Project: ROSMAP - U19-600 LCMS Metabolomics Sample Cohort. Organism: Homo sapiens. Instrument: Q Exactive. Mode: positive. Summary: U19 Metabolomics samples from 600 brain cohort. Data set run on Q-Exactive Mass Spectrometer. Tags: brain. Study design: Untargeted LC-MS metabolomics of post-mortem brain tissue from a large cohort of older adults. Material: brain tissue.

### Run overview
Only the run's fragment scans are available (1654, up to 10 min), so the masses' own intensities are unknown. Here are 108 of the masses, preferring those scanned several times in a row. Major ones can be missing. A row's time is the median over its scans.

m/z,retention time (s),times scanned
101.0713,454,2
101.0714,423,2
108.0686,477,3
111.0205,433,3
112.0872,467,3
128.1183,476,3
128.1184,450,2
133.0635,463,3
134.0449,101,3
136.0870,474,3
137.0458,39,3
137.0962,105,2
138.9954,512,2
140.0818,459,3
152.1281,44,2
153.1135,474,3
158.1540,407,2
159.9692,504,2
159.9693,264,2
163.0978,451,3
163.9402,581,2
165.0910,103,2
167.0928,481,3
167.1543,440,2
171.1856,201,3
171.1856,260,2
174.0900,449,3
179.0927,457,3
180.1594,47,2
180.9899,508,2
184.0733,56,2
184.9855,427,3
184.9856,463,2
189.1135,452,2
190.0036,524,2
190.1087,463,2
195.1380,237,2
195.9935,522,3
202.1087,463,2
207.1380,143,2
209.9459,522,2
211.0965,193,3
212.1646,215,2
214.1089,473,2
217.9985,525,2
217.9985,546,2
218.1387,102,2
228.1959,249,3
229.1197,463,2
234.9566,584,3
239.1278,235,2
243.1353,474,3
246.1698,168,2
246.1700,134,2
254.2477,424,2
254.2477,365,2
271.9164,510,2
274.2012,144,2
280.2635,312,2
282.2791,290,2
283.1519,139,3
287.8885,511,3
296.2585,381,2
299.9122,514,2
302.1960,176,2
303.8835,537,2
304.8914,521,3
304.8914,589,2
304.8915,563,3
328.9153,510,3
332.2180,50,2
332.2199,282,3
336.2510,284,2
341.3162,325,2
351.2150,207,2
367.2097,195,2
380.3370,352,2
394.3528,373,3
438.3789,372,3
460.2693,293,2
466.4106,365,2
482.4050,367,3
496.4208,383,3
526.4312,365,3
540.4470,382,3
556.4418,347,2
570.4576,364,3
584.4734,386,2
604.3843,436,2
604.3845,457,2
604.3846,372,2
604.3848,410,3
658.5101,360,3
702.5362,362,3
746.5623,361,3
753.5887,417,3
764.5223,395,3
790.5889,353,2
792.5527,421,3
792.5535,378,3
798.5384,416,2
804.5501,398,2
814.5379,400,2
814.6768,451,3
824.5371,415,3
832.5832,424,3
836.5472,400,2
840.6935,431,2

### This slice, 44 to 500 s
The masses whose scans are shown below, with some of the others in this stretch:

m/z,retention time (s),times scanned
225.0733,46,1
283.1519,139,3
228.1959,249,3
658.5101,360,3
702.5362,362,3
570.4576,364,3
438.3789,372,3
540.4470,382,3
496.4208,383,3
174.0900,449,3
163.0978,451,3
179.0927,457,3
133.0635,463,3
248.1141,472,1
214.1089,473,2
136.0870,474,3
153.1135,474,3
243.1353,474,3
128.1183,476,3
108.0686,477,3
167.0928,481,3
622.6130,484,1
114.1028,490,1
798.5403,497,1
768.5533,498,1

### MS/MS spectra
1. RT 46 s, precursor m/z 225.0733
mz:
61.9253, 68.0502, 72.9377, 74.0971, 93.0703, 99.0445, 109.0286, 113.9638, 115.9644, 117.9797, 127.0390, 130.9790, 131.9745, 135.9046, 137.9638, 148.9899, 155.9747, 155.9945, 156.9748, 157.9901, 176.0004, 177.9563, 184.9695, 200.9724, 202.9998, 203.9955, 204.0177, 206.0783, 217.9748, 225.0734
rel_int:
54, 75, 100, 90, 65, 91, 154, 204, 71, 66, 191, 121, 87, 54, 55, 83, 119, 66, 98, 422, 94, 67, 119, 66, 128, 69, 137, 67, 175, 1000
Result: Ion formula probably C9H14NaO5+. This ion alone may not settle the call.

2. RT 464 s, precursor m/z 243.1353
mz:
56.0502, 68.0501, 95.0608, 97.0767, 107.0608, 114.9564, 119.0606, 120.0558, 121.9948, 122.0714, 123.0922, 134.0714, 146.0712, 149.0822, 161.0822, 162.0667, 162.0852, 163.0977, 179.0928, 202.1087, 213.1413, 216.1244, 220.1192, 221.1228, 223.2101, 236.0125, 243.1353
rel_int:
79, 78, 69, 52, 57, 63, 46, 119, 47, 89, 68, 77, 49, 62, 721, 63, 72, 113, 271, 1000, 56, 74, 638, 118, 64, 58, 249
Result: Ion formula C12H15N6+; adduct and structure open. This ion alone may not settle the call.
Fragment ions:
- m/z 243.1353 precursor
- m/z 216.1244 C11H14N5+ (HCN lost)
- m/z 202.1087 C10H12N5+ (C2H3N lost)
- m/z 163.0977 C8H11N4+ (C4H4N2 lost)
- m/z 161.0822 C8H9N4+ (C4H6N2 lost)
- m/z 149.0822 C7H9N4+ (C5H6N2 lost)
- m/z 146.0712 C8H8N3+ (C4H7N3 lost)
- m/z 134.0714 C7H8N3+ (C5H7N3 lost)
- m/z 123.0922 C7H11N2+ (C5H4N4 lost)
- m/z 122.0714 C6H8N3+ (C6H7N3 lost)
- m/z 120.0558 C6H6N3+ (C6H9N3 lost)
- m/z 119.0606 C7H7N2+ (C5H8N4 lost)
- m/z 107.0608 C6H7N2+ (C6H8N4 lost)
- m/z 97.0767 C5H9N2+ (C7H6N4 lost)
- m/z 95.0608 C5H7N2+ (C7H8N4 lost)
- m/z 68.0501 C4H6N+ (C8H9N5 lost)
- m/z 56.0502 C3H6N+ (C9H9N5 lost)

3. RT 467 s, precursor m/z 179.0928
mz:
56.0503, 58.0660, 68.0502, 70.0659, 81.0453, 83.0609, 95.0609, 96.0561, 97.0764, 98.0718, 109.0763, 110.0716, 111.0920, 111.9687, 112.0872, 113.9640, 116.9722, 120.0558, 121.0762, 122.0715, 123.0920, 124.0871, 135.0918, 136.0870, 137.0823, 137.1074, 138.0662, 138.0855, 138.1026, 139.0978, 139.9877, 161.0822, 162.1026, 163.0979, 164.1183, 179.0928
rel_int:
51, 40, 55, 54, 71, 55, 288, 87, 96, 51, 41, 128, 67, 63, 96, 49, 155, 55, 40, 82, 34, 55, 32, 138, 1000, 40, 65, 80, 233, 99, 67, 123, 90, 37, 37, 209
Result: Ion formula C8H11N4O+; adduct and structure open.
Fragment ions:
- m/z 179.0928 precursor
- m/z 161.0822 C8H9N4+ (H2O lost)
- m/z 138.0662 C6H8N3O+ (C2H3N lost)
- m/z 137.0823 C6H9N4+ (C2H2O lost)
- m/z 136.0870 C7H10N3+ (HNCO lost)
- m/z 124.0871 C6H10N3+ (C2HNO lost)
- m/z 122.0715 C6H8N3+ (C2H3NO lost)
- m/z 121.0762 C7H9N2+ (CH2N2O lost)
- m/z 120.0558 C6H6N3+ (C2H5NO lost)
- m/z 112.0872 C5H10N3+ (C3HNO lost)
- m/z 111.0920 C6H11N2+ (C2N2O lost)
- m/z 110.0716 C5H8N3+ (C3H3NO lost)
- m/z 109.0763 C6H9N2+ (C2H2N2O lost)
- m/z 98.0718 C4H8N3+ (C4H3NO lost)
- m/z 97.0764 C5H9N2+ (C3H2N2O lost)
- m/z 96.0561 C4H6N3+ (C4H5NO lost)
- m/z 95.0609 C5H7N2+ (C3H4N2O lost)
- m/z 83.0609 C4H7N2+ (C4H4N2O lost)
- m/z 81.0453 C4H5N2+ (C4H6N2O lost)
- m/z 70.0659 C4H8N+ (C4H3N3O lost)
- m/z 68.0502 C4H6N+ (C4H5N3O lost)
- m/z 58.0660 C3H8N+ (C5H3N3O lost)
- m/z 56.0503 C3H6N+ (C5H5N3O lost)

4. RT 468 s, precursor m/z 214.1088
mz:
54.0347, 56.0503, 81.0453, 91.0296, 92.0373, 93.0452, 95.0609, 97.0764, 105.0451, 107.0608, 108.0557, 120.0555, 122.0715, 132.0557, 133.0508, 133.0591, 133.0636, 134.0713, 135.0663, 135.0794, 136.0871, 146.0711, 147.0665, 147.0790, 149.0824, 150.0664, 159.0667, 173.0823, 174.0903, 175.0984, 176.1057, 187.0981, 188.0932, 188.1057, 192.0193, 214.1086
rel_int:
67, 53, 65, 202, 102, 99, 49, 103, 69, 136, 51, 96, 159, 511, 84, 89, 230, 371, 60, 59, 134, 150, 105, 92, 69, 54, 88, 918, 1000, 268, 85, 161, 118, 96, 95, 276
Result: Ion formula C11H12N5+; adduct and structure open.
Fragment ions:
- m/z 214.1086 precursor
- m/z 188.0932 C9H10N5+ (C2H2 lost)
- m/z 187.0981 C10H11N4+ (HCN lost)
- m/z 175.0984 C9H11N4+ (C2HN lost)
- m/z 174.0903 C9H10N4+•
- m/z 173.0823 C9H9N4+ (C2H3N lost)
- m/z 159.0667 C8H7N4+ (C3H5N lost)
- m/z 149.0824 C7H9N4+ (C4H3N lost)
- m/z 147.0665 C7H7N4+ (C4H5N lost)
- m/z 146.0711 C8H8N3+ (C3H4N2 lost)
- m/z 136.0871 C7H10N3+ (C4H2N2 lost)
- m/z 134.0713 C7H8N3+ (C4H4N2 lost)
- m/z 133.0636 C7H7N3+•
- m/z 133.0508 C6H5N4+ (C5H7N lost)
- m/z 132.0557 C7H6N3+ (C4H6N2 lost)
- m/z 122.0715 C6H8N3+ (C5H4N2 lost)
- m/z 120.0555 C6H6N3+ (C5H6N2 lost)
- m/z 108.0557 C5H6N3+ (C6H6N2 lost)
- m/z 107.0608 C6H7N2+ (C5H5N3 lost)
- m/z 105.0451 C6H5N2+ (C5H7N3 lost)
- m/z 97.0764 C5H9N2+ (C6H3N3 lost)
- m/z 95.0609 C5H7N2+ (C6H5N3 lost)
- m/z 93.0452 C5H5N2+ (C6H7N3 lost)
- m/z 92.0373 C5H4N2+•
- m/z 91.0296 C5H3N2+ (C6H9N3 lost)
- m/z 81.0453 C4H5N2+ (C7H7N3 lost)
- m/z 56.0503 C3H6N+ (C8H6N4 lost)
- m/z 54.0347 C3H4N+ (C8H8N4 lost)

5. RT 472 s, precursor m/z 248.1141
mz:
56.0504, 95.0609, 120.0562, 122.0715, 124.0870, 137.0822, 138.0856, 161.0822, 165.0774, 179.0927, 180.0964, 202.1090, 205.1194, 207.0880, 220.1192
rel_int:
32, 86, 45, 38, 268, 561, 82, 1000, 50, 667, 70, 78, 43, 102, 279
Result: Ion formula probably C11H14N5O2+.
Fragment ions:
- m/z 220.1192 C10H14N5O+ (CO lost)
- m/z 207.0880 C9H11N4O2+ (C2H3N lost)
- m/z 202.1090 C10H12N5+ (CH2O2 lost)
- m/z 179.0927 C8H11N4O+ (C3H3NO lost)
- m/z 165.0774 C7H9N4O+ (C4H5NO lost)
- m/z 161.0822 C8H9N4+ (C3H5NO2 lost)
- m/z 137.0822 C6H9N4+ (C5H5NO2 lost)
- m/z 124.0870 C6H10N3+ (C5H4N2O2 lost)
- m/z 120.0562 C6H6N3+ (C5H8N2O2 lost)
- m/z 95.0609 C5H7N2+ (C6H7N3O2 lost)

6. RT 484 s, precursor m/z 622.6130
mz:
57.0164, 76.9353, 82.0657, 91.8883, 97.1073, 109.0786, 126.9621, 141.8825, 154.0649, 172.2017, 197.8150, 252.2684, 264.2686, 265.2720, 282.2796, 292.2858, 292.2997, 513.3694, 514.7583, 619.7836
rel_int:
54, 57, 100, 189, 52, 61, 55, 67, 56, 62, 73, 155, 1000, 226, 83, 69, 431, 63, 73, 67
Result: Lipid: Cer 40:1;O2 (C40H79NO3, [M+H]+).
Fragment ions:
- m/z 282.2796 C18H36NO+
- m/z 264.2686 C18H34N+
- m/z 252.2684 C17H34N+
- m/z 82.0657 C5H8N+

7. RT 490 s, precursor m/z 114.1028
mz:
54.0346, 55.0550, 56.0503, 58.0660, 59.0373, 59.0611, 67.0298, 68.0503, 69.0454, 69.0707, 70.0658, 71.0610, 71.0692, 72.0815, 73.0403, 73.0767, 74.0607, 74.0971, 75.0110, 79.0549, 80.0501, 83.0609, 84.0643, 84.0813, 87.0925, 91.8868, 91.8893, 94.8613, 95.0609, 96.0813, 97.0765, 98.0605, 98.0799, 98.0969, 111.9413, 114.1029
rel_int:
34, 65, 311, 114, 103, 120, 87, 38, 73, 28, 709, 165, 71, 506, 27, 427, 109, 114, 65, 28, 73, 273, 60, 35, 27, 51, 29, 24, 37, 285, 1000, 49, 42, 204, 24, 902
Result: Ion formula C5H12N3+; adduct and structure open.
Fragment ions:
- m/z 114.1029 precursor
- m/z 97.0765 C5H9N2+ (NH3 lost)
- m/z 83.0609 C4H7N2+ (CH5N lost)
- m/z 74.0971 C4H12N+ (CN2 lost)
- m/z 73.0767 C3H9N2+ (C2H3N lost)
- m/z 72.0815 C4H10N+ (CH2N2 lost)
- m/z 71.0610 C3H7N2+ (C2H5N lost)
- m/z 70.0658 C4H8N+ (CH4N2 lost)
- m/z 69.0454 C3H5N2+ (C2H7N lost)
- m/z 59.0611 C2H7N2+ (C3H5N lost)
- m/z 58.0660 C3H8N+ (C2H4N2 lost)
- m/z 56.0503 C3H6N+ (C2H6N2 lost)
- m/z 55.0550 C4H7+ (CH5N3 lost)

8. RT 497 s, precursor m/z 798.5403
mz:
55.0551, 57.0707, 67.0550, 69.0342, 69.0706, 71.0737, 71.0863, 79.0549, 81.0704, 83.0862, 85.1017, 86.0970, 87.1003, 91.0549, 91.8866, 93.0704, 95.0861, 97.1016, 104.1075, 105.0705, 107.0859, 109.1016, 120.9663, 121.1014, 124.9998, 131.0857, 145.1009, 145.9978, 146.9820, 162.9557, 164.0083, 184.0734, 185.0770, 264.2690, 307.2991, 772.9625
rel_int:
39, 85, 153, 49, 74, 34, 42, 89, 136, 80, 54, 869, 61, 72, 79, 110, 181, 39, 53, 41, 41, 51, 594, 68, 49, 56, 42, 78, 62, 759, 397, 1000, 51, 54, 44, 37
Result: Ion formula C45H78NNaO7P+; adduct and structure open. Likely class: Glycerophospholipids. This ion alone may not settle the call.
Fragment ions:
- m/z 264.2690 C18H34N+
- m/z 164.0083 C2H8NNaO4P+
- m/z 146.9820 C2H5NaO4P+
- m/z 145.9978 C2H6NNaO3P+
- m/z 145.1009 C11H13+
- m/z 131.0857 C10H11+
- m/z 121.1014 C9H13+
- m/z 109.1016 C8H13+
- m/z 107.0859 C8H11+
- m/z 105.0705 C8H9+
- m/z 104.1075 C5H14NO+
- m/z 95.0861 C7H11+
- m/z 93.0704 C7H9+
- m/z 91.0549 C7H7+
- m/z 86.0970 C5H12N+
- m/z 85.1017 C6H13+
- m/z 83.0862 C6H11+
- m/z 81.0704 C6H9+
- m/z 79.0549 C6H7+
- m/z 71.0863 C5H11+
- m/z 69.0706 C5H9+
- m/z 69.0342 C4H5O+
- m/z 67.0550 C5H7+
- m/z 57.0707 C4H9+

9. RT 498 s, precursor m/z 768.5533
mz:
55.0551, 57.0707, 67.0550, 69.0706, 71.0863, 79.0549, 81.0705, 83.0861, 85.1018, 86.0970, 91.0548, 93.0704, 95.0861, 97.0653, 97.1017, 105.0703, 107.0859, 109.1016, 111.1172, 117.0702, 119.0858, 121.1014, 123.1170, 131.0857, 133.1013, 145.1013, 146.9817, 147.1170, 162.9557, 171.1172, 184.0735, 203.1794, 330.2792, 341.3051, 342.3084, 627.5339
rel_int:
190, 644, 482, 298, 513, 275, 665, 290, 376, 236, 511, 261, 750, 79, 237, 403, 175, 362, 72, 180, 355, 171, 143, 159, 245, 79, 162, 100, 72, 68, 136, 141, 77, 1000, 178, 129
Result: Ion formula C43H79NO8P+; adduct and structure open. Likely class: Glycerophospholipids.
Fragment ions:
- m/z 341.3051 C21H41O3+
- m/z 330.2792 C22H36NO+
- m/z 203.1794 C15H23+
- m/z 184.0735 C5H15NO4P+
- m/z 171.1172 C13H15+
- m/z 147.1170 C11H15+
- m/z 145.1013 C11H13+
- m/z 133.1013 C10H13+
- m/z 131.0857 C10H11+
- m/z 123.1170 C9H15+
- m/z 121.1014 C9H13+
- m/z 119.0858 C9H11+
- m/z 117.0702 C9H9+
- m/z 111.1172 C8H15+
- m/z 109.1016 C8H13+
- m/z 107.0859 C8H11+
- m/z 105.0703 C8H9+
- m/z 97.1017 C7H13+
- m/z 97.0653 C6H9O+
- m/z 95.0861 C7H11+
- m/z 93.0704 C7H9+
- m/z 91.0548 C7H7+
- m/z 86.0970 C5H12N+
- m/z 85.1018 C6H13+
- m/z 83.0861 C6H11+
- m/z 81.0705 C6H9+
- m/z 79.0549 C6H7+
- m/z 71.0863 C5H11+
- m/z 69.0706 C5H9+
- m/z 67.0550 C5H7+
- m/z 57.0707 C4H9+
- m/z 55.0551 C4H7+

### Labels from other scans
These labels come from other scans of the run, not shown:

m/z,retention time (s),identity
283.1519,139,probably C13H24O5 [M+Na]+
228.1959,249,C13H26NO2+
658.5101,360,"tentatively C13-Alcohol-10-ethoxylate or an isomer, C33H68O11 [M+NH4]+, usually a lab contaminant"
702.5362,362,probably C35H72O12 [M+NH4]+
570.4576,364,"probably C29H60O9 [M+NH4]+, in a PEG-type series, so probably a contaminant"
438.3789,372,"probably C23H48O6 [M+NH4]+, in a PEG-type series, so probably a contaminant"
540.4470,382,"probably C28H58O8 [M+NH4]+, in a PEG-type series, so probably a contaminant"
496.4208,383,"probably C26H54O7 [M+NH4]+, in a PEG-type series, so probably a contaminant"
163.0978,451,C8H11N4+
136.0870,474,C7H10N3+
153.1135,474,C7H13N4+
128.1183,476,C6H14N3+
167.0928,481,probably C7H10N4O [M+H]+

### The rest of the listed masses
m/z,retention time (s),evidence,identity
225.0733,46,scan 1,tentatively C9H14NaO5+
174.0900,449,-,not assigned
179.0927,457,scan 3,C8H11N4O+
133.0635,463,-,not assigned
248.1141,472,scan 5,tentatively C11H14N5O2+
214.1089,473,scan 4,C11H12N5+
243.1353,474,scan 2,probably C12H15N6+
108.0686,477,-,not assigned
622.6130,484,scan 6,"Cer 40:1;O2, C40H79NO3 [M+H]+"
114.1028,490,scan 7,C5H12N3+
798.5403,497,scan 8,probably C45H78NNaO7P+
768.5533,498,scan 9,C43H79NO8P+